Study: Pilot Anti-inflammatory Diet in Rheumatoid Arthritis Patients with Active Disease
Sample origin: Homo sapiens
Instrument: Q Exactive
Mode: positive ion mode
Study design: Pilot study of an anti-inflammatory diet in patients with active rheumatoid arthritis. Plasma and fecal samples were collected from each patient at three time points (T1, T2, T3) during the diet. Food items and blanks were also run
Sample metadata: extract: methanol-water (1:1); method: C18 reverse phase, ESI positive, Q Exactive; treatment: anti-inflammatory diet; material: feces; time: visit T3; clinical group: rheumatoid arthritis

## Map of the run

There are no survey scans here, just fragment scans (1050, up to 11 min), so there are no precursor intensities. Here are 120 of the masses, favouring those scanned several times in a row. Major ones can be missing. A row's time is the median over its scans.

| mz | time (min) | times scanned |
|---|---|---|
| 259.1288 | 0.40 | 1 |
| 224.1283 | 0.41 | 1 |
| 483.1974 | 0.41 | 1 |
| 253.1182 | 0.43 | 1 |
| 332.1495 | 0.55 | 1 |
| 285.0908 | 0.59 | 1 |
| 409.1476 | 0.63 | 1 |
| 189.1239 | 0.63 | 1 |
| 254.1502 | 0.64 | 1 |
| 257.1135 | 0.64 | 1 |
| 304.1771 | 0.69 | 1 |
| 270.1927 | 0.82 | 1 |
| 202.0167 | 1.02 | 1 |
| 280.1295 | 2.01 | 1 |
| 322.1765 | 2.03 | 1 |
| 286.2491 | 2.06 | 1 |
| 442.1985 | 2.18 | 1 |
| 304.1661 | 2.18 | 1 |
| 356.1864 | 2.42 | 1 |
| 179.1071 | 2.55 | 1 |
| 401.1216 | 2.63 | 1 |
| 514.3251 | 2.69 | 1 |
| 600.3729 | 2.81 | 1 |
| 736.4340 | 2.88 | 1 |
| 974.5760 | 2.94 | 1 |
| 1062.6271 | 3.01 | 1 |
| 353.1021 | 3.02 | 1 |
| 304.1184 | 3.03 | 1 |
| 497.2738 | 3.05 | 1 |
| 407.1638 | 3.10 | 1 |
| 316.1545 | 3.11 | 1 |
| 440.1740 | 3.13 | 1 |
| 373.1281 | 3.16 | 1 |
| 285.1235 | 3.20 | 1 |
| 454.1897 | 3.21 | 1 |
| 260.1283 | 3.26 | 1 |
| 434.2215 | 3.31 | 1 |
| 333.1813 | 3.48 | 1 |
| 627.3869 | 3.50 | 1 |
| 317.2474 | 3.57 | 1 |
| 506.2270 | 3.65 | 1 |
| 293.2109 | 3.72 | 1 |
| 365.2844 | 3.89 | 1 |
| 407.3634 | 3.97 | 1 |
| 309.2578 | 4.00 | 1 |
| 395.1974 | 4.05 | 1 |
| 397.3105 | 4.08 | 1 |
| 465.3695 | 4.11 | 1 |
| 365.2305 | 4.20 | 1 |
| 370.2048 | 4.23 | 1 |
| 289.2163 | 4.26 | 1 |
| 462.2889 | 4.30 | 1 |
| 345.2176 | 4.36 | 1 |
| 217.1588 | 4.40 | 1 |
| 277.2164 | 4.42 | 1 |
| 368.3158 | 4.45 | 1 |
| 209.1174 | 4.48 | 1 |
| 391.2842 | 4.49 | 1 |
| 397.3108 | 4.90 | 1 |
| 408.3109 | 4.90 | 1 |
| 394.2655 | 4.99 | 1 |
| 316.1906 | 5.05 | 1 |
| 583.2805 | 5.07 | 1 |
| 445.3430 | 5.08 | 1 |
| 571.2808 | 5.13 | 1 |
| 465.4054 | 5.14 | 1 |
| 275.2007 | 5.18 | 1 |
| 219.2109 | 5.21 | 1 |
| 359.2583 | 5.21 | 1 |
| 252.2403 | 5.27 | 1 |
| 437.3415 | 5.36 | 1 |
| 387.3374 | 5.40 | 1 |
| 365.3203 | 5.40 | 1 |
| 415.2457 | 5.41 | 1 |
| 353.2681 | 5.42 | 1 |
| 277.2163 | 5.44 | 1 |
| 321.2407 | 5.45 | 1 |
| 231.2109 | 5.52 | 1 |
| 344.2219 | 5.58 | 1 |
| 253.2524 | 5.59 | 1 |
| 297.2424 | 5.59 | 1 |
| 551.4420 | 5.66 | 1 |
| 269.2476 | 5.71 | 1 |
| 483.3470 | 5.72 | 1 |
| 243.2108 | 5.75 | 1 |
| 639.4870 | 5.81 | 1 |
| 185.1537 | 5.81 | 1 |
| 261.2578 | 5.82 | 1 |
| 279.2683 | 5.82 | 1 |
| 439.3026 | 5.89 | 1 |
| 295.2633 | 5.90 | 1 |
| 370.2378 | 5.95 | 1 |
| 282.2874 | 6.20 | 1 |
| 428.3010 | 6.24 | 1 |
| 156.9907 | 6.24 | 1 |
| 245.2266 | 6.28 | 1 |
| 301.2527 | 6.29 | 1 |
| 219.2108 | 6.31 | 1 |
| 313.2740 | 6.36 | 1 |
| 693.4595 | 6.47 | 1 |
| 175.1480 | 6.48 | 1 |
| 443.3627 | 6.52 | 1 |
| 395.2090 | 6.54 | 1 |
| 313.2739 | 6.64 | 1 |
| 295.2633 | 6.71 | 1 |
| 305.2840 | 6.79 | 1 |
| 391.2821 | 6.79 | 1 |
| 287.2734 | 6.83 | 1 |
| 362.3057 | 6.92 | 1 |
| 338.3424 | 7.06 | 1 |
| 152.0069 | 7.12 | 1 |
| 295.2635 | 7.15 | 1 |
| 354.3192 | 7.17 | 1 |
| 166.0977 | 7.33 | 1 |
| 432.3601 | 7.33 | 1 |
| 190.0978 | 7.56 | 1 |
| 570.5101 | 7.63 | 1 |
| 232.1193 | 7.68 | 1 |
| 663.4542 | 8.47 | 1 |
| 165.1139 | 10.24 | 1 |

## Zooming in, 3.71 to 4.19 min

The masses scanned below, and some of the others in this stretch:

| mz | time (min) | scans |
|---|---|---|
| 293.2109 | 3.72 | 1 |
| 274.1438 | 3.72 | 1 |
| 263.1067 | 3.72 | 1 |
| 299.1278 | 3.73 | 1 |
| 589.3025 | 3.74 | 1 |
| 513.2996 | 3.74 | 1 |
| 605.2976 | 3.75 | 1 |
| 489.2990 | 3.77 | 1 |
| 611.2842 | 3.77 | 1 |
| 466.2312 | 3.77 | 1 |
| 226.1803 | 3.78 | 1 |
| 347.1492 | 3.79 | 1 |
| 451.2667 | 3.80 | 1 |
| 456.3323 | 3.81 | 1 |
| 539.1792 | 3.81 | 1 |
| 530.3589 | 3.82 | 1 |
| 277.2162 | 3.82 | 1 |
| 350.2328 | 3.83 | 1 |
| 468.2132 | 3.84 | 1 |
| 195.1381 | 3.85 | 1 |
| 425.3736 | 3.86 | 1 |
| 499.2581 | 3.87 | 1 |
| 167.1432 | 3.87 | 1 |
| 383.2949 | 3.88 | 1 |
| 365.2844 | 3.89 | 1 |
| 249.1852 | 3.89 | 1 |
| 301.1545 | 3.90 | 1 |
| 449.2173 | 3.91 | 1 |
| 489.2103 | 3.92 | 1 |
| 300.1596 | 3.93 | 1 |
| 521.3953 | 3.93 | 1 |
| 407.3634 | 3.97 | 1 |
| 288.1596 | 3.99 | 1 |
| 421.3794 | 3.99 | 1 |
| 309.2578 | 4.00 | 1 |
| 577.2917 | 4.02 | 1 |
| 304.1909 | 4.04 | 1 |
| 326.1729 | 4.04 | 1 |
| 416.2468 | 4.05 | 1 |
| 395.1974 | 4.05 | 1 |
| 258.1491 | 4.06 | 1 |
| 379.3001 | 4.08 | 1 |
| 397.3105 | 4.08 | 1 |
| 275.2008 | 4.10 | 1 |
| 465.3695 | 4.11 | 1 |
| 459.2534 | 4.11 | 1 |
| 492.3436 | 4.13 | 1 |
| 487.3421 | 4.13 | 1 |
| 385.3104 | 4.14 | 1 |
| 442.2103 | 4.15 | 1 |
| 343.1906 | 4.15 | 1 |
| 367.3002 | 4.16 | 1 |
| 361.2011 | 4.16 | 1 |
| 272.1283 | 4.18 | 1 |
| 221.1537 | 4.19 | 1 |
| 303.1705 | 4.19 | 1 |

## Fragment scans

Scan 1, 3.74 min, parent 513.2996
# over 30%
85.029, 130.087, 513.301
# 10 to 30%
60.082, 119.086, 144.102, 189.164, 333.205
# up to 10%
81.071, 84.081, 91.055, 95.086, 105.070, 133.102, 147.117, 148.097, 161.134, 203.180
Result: Small ions: 148.097 C6H14NO3+, 144.102 C7H14NO2+, 133.102 C10H13+, 130.087 C6H12NO2+, 119.086 C9H11+, 105.070 C8H9+, 95.086 C7H11+, 91.055 C7H7+, 85.029 C4H5O2+, 84.081 C5H10N+. Commonly read as 85.029 (the acylcarnitine marker), though other structures fit.

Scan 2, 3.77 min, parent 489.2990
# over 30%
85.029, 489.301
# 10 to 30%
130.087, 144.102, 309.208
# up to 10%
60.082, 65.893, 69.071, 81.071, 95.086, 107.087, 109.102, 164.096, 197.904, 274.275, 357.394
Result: Small ions: 144.102 C7H14NO2+, 130.087 C6H12NO2+, 109.102 C8H13+, 95.086 C7H11+, 85.029 C4H5O2+, 81.071 C6H9+. Commonly read as 85.029 (the acylcarnitine marker), though other structures fit.

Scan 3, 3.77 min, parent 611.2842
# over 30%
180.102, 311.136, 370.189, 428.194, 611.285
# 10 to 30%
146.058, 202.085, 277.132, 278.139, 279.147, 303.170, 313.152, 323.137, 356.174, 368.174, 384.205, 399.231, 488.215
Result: Likely formula C33H40N4O6 ([M+Na]+, ion C33H40N4NaO6+). Class: Tetrapyrroles and derivatives.
Assigned peaks:
m/z 146.058 C7H9NNaO+
m/z 180.102 C10H14NO2+
m/z 202.085 C10H13NNaO2+
m/z 277.132 C16H18N2NaO+
m/z 278.139 C15H20NO4+
m/z 303.170 C17H23N2O3+
m/z 356.174 C21H23N3NaO+
m/z 368.174 C22H23N3NaO+
m/z 370.189 C22H25N3NaO+
m/z 384.205 C23H27N3NaO+
m/z 399.231 C26H32NaO2+
m/z 428.194 C24H27N3NaO3+
m/z 488.215 C26H31N3NaO5+
m/z 611.285 C33H40N4NaO6+ (precursor)
Ranked candidates for C33H40N4O6 [M+Na]+:
CC=C1C(=Cc2[nH]c(C=C3N=C(CC4NC(=O)C(CC)=C4C)C(C)=C3CCC(=O)O)c(CCC(=O)O)c2C)NC(=O)C1C (in silico) (0.10)
something else (0.90)

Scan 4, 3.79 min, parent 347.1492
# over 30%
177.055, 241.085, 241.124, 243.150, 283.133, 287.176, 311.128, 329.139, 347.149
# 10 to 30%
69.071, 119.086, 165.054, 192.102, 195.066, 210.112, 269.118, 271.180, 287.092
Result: Neutral losses: H2O to 329.139, 2 H2O to 311.128, CH2O2 + H2O to 283.133. Small ions: 119.086 C9H11+.

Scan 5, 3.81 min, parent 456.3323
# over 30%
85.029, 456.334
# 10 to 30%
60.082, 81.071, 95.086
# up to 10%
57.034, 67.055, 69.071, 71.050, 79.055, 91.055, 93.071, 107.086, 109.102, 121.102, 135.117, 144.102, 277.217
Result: acylcarnitine; CAR 18:2;O2; C25H45NO6; [M+H]+. Only the carbons, unsaturation and extra oxygens of the chain are known.
Assigned peaks:
m/z 57.034 C3H5O+
m/z 60.082 C3H10N+
m/z 67.055 C5H7+
m/z 69.071 C5H9+
m/z 71.050 C4H7O+
m/z 79.055 C6H7+
m/z 81.071 C6H9+
m/z 85.029 C4H5O2+
m/z 91.055 C7H7+
m/z 93.071 C7H9+
m/z 95.086 C7H11+
m/z 107.086 C8H11+
m/z 109.102 C8H13+
m/z 121.102 C9H13+
m/z 135.117 C10H15+
m/z 144.102 C7H14NO2+
m/z 277.217 C18H29O2+
m/z 456.334 C25H46NO6+ (precursor)

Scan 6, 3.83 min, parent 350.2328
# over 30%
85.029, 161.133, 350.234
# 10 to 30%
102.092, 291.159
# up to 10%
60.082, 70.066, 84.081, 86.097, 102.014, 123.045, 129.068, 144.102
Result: Composition C20H32NO4+; not identified further. Class: Fatty Acyls.
Assigned peaks:
m/z 60.082 C3H10N+
m/z 84.081 C5H10N+
m/z 85.029 C4H5O2+
m/z 102.092 C5H12NO+
m/z 161.133 C12H17+
m/z 291.159 C17H23O4+ loss of C3H9N
m/z 350.234 C20H32NO4+ (precursor)

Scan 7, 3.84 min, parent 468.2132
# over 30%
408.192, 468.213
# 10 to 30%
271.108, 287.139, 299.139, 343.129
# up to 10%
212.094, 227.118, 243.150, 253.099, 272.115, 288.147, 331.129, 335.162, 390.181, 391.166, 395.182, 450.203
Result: Likely formula C25H29N3O6 ([M+H]+, ion C25H30N3O6+). Class: Tetrapyrroles and derivatives.
Assigned peaks:
m/z 227.118 C14H15N2O+
m/z 243.150 C15H19N2O+
m/z 253.099 C15H13N2O2+
m/z 271.108 C15H15N2O3+
m/z 287.139 C16H19N2O3+
m/z 299.139 C17H19N2O3+
m/z 331.129 C17H19N2O5+
m/z 335.162 C17H23N2O5+
m/z 343.129 C18H19N2O5+
m/z 390.181 C23H24N3O3+ loss of C2H6O3
m/z 391.166 C23H23N2O4+ loss of C2H7NO2
m/z 408.192 C23H26N3O4+ loss of C2H4O2
m/z 450.203 C25H28N3O5+ loss of H2O
m/z 468.213 C25H30N3O6+ (precursor)
Ranked candidates for C25H29N3O6 [M+H]+:
CCC1=C(C)C(=Cc2[nH]c(C=C3NC(=O)C(C)=C3CCC(=O)O)c(CCC(=O)O)c2C)NC1=O (in silico) (0.10)
CCC1=C(C)C(=O)NC1=Cc1[nH]c(C=C2NC(=O)C(C)=C2CCC(=O)O)c(CCC(=O)O)c1C (in silico) (0.03)
something else (0.87)

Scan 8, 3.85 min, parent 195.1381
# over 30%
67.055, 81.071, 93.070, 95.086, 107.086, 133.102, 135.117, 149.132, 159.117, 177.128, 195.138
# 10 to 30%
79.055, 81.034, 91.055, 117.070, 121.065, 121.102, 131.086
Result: Composition C12H19O2+; not identified further.
Assigned peaks:
m/z 67.055 C5H7+
m/z 79.055 C6H7+
m/z 81.034 C5H5O+
m/z 81.071 C6H9+
m/z 91.055 C7H7+
m/z 93.070 C7H9+
m/z 95.086 C7H11+
m/z 107.086 C8H11+ loss of C4H8O2
m/z 117.070 C9H9+
m/z 121.065 C8H9O+ loss of C4H10O
m/z 121.102 C9H13+ loss of C3H6O2
m/z 131.086 C10H11+
m/z 133.102 C10H13+ loss of C2H6O2
m/z 135.117 C10H15+ loss of C2H4O2
m/z 149.132 C11H17+ loss of CH2O2
m/z 159.117 C12H15+ loss of 2 H2O
m/z 177.128 C12H17O+ loss of H2O
m/z 195.138 C12H19O2+ (precursor)

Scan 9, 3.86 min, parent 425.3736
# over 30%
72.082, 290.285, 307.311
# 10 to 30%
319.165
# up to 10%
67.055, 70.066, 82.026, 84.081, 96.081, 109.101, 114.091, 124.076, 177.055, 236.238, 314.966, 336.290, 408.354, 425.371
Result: Composition C25H49N2O3+; not identified further.
Assigned peaks:
m/z 67.055 C5H7+
m/z 70.066 C4H8N+
m/z 72.082 C4H10N+
m/z 84.081 C5H10N+
m/z 96.081 C6H10N+
m/z 109.101 C8H13+
m/z 114.091 C6H12NO+
m/z 124.076 C7H10NO+
m/z 236.238 C16H30N+
m/z 290.285 C20H36N+
m/z 307.311 C20H39N2+
m/z 336.290 C21H38NO2+ loss of C4H11NO
m/z 425.371 C25H49N2O3+ (precursor)

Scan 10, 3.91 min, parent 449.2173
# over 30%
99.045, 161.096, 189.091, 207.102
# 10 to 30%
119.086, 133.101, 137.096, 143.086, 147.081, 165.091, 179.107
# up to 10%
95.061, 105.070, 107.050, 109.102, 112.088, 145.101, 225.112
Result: Composition C24H33O8+; not identified further.
Assigned peaks:
m/z 99.045 C5H7O2+
m/z 105.070 C8H9+
m/z 107.050 C7H7O+
m/z 109.102 C8H13+
m/z 119.086 C9H11+
m/z 133.101 C10H13+
m/z 137.096 C9H13O+
m/z 143.086 C11H11+
m/z 145.101 C11H13+
m/z 147.081 C10H11O+
m/z 161.096 C11H13O+
m/z 165.091 C10H13O2+
m/z 179.107 C11H15O2+
m/z 189.091 C12H13O2+
m/z 207.102 C12H15O3+
m/z 225.112 C12H17O4+

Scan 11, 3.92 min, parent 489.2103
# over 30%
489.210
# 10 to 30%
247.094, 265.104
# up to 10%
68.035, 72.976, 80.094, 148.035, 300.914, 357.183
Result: Tentative composition C24H34NaO9+.

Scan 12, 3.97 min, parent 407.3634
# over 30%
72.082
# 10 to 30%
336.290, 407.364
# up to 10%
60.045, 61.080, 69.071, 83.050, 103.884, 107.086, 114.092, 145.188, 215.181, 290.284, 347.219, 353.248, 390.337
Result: Composition C25H47N2O2+; not identified further.
Assigned peaks:
m/z 72.082 C4H10N+
m/z 336.290 C21H38NO2+ loss of C4H9N
m/z 407.364 C25H47N2O2+ (precursor)

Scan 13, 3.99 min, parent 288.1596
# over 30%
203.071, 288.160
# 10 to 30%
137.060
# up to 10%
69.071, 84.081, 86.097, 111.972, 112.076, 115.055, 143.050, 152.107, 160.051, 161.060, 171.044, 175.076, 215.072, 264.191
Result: Composition C17H22NO3+; not identified further. Class: Phenols.
Assigned peaks:
m/z 112.076 C6H10NO+
m/z 137.060 C8H9O2+
m/z 152.107 C9H14NO+
m/z 203.071 C12H11O3+ loss of C5H11N
m/z 288.160 C17H22NO3+ (precursor)

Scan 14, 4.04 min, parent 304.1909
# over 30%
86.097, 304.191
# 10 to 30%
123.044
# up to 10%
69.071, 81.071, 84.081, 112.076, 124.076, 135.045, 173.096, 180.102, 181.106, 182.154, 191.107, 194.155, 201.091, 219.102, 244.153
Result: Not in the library, but it fragments like piperettine (O=C(CCCCC=Cc1ccc2c(c1)OCO2)N1CCCCC1) offset by -12.0000 = -C. That gives C18H25NO3 ([M+H]+). The link is tentative.
Assigned peaks:
m/z 69.071 C5H9+
m/z 81.071 C6H9+
m/z 84.081 C5H10N+
m/z 86.097 C5H12N+
m/z 112.076 C6H10NO+
m/z 123.044 C7H7O2+
m/z 135.045 C8H7O2+
m/z 173.096 C12H13O+
m/z 182.154 C11H20NO+
m/z 191.107 C12H15O2+
m/z 194.155 C12H20NO+
m/z 201.091 C13H13O2+
m/z 219.102 C13H15O3+ loss of C5H11N
m/z 304.191 C18H26NO3+ (precursor)

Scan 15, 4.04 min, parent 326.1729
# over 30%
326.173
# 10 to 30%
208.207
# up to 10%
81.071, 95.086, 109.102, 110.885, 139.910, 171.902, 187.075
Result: Appears at about the same time as scan 14, and the two masses fit one molecule, C18H25NO3, as [M+H]+ there and [M+Na]+ here. The ion is then C18H25NNaO3+.

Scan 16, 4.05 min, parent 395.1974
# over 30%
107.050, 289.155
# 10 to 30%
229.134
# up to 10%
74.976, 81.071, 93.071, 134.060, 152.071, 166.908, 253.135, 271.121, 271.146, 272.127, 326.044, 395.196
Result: Likely formula C23H26N2O4 ([M+H]+, ion C23H27N2O4+).
Assigned peaks:
m/z 107.050 C7H7O+
m/z 229.134 C14H17N2O+
m/z 289.155 C16H21N2O3+
m/z 395.196 C23H27N2O4+ (precursor)

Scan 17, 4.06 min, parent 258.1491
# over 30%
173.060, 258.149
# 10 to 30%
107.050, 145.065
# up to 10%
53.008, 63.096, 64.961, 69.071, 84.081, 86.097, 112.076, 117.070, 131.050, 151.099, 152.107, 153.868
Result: Composition C16H20NO2+; not identified further.
Assigned peaks:
m/z 86.097 C5H12N+
m/z 107.050 C7H7O+
m/z 112.076 C6H10NO+
m/z 117.070 C9H9+
m/z 145.065 C10H9O+
m/z 152.107 C9H14NO+
m/z 173.060 C11H9O2+ loss of C5H11N
m/z 258.149 C16H20NO2+ (precursor)

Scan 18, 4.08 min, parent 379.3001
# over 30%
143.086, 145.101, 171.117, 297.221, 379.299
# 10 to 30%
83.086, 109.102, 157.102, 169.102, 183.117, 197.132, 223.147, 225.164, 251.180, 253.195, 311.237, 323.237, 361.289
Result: Composition C27H39O+; not identified further. Class: Steroids and steroid derivatives.
Assigned peaks:
m/z 83.086 C6H11+
m/z 109.102 C8H13+
m/z 143.086 C11H11+
m/z 145.101 C11H13+
m/z 157.102 C12H13+
m/z 169.102 C13H13+
m/z 171.117 C13H15+
m/z 183.117 C14H15+
m/z 197.132 C15H17+
m/z 225.164 C17H21+
m/z 251.180 C19H23+
m/z 297.221 C21H29O+ loss of C6H10
m/z 311.237 C22H31O+ loss of C5H8
m/z 361.289 C27H37+ loss of H2O
m/z 379.299 C27H39O+ (precursor)

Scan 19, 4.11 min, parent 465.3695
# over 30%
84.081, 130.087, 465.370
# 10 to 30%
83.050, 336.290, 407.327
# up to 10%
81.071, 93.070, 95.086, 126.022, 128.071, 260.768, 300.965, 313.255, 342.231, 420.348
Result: Likely formula C27H48N2O4 ([M+H]+, ion C27H49N2O4+). Class: Carboxylic acids and derivatives.
Assigned peaks:
m/z 81.071 C6H9+
m/z 83.050 C5H7O+
m/z 84.081 C5H10N+
m/z 93.070 C7H9+
m/z 95.086 C7H11+
m/z 128.071 C6H10NO2+
m/z 130.087 C6H12NO2+
m/z 336.290 C21H38NO2+
m/z 407.327 C24H43N2O3+ loss of C3H6O
m/z 420.348 C26H46NO3+ loss of CH3NO
m/z 465.370 C27H49N2O4+ (precursor)

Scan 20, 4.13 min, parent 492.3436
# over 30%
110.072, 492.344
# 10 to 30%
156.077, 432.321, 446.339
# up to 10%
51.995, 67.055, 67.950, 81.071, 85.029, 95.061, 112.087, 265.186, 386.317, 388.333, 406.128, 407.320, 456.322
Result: Composition C27H46N3O5+; not identified further. Class: Carboxylic acids and derivatives.
Assigned peaks:
m/z 67.055 C5H7+
m/z 81.071 C6H9+
m/z 85.029 C4H5O2+
m/z 95.061 C5H7N2+
m/z 110.072 C5H8N3+
m/z 112.087 C5H10N3+
m/z 156.077 C6H10N3O2+
m/z 386.317 C24H40N3O+
m/z 388.333 C24H42N3O+
m/z 446.339 C26H44N3O3+ loss of CH2O2
m/z 492.344 C27H46N3O5+ (precursor)

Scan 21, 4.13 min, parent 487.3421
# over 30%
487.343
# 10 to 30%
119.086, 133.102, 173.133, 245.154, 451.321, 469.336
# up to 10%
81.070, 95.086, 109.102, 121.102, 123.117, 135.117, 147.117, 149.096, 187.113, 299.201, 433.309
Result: Composition C30H47O5+; not identified further.
Assigned peaks:
m/z 81.070 C6H9+
m/z 95.086 C7H11+
m/z 109.102 C8H13+
m/z 119.086 C9H11+
m/z 121.102 C9H13+
m/z 123.117 C9H15+
m/z 133.102 C10H13+
m/z 135.117 C10H15+
m/z 147.117 C11H15+
m/z 149.096 C10H13O+
m/z 173.133 C13H17+
m/z 187.113 C13H15O+
m/z 245.154 C16H21O2+
m/z 299.201 C20H27O2+
m/z 451.321 C30H43O3+ loss of 2 H2O
m/z 487.343 C30H47O5+ (precursor)
Ranked candidates for C30H46O5 [M+H]+:
CC(C)=CCCC(C)=CC=CC(C)=CC1CC2(C(O)O1)C(CCCO)C(=C(C)C=O)CCC2(C)O (0.07)
CC1(C(=O)O)CCC2(C)CCC3(C)C(=CC(=O)C4C5(C)CC(O)C(O)C(C)(C)C5CCC43C)C2C1 (0.06)
CC1C2C3=C(O)C(=O)C4C5(C)CCC(=O)C(C)(C)C5CCC4(C)C3(C)C(O)CC2(C)CCC1(C)O (0.05)
something else (0.82)

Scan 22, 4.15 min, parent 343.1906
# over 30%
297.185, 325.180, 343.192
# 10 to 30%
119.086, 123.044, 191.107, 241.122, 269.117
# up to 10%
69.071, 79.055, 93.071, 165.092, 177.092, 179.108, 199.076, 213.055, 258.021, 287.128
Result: Composition C21H27O4+; not identified further.
Assigned peaks:
m/z 69.071 C5H9+
m/z 79.055 C6H7+
m/z 93.071 C7H9+
m/z 119.086 C9H11+
m/z 123.044 C7H7O2+
m/z 165.092 C10H13O2+
m/z 177.092 C11H13O2+
m/z 179.108 C11H15O2+
m/z 191.107 C12H15O2+
m/z 199.076 C13H11O2+
m/z 213.055 C13H9O3+
m/z 241.122 C16H17O2+
m/z 269.117 C17H17O3+ loss of C4H10O
m/z 287.128 C17H19O4+ loss of C4H8
m/z 297.185 C20H25O2+ loss of CH2O2
m/z 325.180 C21H25O3+ loss of H2O
m/z 343.192 C21H27O4+ (precursor)

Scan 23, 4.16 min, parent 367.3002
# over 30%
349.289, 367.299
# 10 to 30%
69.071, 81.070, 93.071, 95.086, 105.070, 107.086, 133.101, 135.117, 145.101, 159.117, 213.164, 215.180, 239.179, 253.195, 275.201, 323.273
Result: Composition C26H39O+; not identified further. Class: Steroids and steroid derivatives.
Assigned peaks:
m/z 69.071 C5H9+
m/z 81.070 C6H9+
m/z 93.071 C7H9+
m/z 95.086 C7H11+
m/z 105.070 C8H9+
m/z 107.086 C8H11+
m/z 133.101 C10H13+
m/z 135.117 C10H15+
m/z 145.101 C11H13+
m/z 159.117 C12H15+
m/z 213.164 C16H21+
m/z 215.180 C16H23+
m/z 239.179 C18H23+
m/z 253.195 C19H25+
m/z 349.289 C26H37+ loss of H2O
m/z 367.299 C26H39O+ (precursor)

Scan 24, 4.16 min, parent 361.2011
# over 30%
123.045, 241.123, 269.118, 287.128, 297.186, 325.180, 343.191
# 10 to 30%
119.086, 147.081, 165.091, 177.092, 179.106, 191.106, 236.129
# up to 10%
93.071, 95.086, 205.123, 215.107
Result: Composition C21H29O5+; not identified further.
Assigned peaks:
m/z 93.071 C7H9+
m/z 95.086 C7H11+
m/z 119.086 C9H11+
m/z 123.045 C7H7O2+
m/z 147.081 C10H11O+
m/z 165.091 C10H13O2+
m/z 177.092 C11H13O2+
m/z 179.106 C11H15O2+
m/z 205.123 C13H17O2+
m/z 215.107 C14H15O2+
m/z 241.123 C16H17O2+
m/z 287.128 C17H19O4+ loss of C4H10O
m/z 297.186 C20H25O2+ loss of CH2O2 + H2O
m/z 325.180 C21H25O3+ loss of 2 H2O
m/z 343.191 C21H27O4+ loss of H2O

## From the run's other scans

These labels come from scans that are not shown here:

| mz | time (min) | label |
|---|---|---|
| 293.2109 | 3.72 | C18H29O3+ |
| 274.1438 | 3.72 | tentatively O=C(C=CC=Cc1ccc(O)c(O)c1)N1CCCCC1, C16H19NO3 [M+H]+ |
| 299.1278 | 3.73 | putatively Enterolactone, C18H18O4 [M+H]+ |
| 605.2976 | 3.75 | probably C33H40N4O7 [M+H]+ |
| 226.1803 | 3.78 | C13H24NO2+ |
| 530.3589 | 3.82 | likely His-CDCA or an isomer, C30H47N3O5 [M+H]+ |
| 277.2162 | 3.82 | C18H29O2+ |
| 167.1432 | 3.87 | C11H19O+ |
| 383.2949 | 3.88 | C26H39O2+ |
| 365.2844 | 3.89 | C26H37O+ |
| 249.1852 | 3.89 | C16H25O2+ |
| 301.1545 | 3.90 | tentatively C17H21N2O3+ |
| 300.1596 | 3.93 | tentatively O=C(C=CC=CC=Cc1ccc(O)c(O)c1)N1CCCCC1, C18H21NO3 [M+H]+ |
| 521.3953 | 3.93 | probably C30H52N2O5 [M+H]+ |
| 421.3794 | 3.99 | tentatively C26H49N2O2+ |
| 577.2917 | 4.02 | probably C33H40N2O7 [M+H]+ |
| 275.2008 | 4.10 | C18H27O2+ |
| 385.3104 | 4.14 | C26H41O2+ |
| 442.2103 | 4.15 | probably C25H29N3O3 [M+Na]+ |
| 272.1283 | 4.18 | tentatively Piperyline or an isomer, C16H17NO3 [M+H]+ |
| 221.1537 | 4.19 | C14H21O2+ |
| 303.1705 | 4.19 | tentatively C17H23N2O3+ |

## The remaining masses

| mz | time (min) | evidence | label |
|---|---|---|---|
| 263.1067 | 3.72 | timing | probably [M+H-2H2O]+ of the molecule that gives 299.1278 (putatively Enterolactone) |
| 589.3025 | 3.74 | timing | probably [M+H]+ of the molecule that gives 611.2842 (C33H40N4O6) |
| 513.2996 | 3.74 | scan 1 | unknown |
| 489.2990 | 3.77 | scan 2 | unknown |
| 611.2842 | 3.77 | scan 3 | probably C33H40N4O6 [M+Na]+ |
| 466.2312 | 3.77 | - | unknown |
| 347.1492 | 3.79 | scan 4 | unknown |
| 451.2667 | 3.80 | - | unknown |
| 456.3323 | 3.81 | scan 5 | CAR 18:2;O2, C25H45NO6 [M+H]+ |
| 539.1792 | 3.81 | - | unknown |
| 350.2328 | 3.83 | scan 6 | C20H32NO4+ |
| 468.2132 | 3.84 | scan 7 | probably C25H29N3O6 [M+H]+ |
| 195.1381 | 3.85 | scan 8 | C12H19O2+ |
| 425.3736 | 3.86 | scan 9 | C25H49N2O3+ |
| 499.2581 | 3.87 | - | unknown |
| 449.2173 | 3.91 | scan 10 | C24H33O8+ |
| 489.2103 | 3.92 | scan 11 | tentatively C24H34NaO9+ |
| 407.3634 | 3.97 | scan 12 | C25H47N2O2+ |
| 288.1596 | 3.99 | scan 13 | C17H22NO3+ |
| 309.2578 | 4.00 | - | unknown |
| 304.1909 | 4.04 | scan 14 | probably C18H25NO3 [M+H]+ |
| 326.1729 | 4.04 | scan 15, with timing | probably [M+Na]+ of the molecule that gives 304.1909 (C18H25NO3) |
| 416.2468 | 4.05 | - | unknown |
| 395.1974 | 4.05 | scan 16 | probably C23H26N2O4 [M+H]+ |
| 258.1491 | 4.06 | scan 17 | C16H20NO2+ |
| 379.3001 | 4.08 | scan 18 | C27H39O+ |
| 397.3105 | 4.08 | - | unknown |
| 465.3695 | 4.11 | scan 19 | probably C27H48N2O4 [M+H]+ |
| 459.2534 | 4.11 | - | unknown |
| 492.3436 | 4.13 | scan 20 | C27H46N3O5+ |
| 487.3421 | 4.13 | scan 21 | C30H47O5+ |
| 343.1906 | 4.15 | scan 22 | C21H27O4+ |
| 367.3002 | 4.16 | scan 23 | C26H39O+ |
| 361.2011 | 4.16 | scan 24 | C21H29O5+ |

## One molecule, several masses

- At 3.73 min, 2 masses probably come from one molecule, putatively Enterolactone (C18H18O4): 299.1278 [M+H]+ and 263.1067 [M+H-2H2O]+.
- At 3.77 min, 2 masses probably come from one molecule, C33H40N4O6: 611.2842 [M+Na]+ and 589.3025 [M+H]+.
- At 4.04 min, 2 masses probably come from one molecule, C18H25NO3: 304.1909 [M+H]+ and 326.1729 [M+Na]+.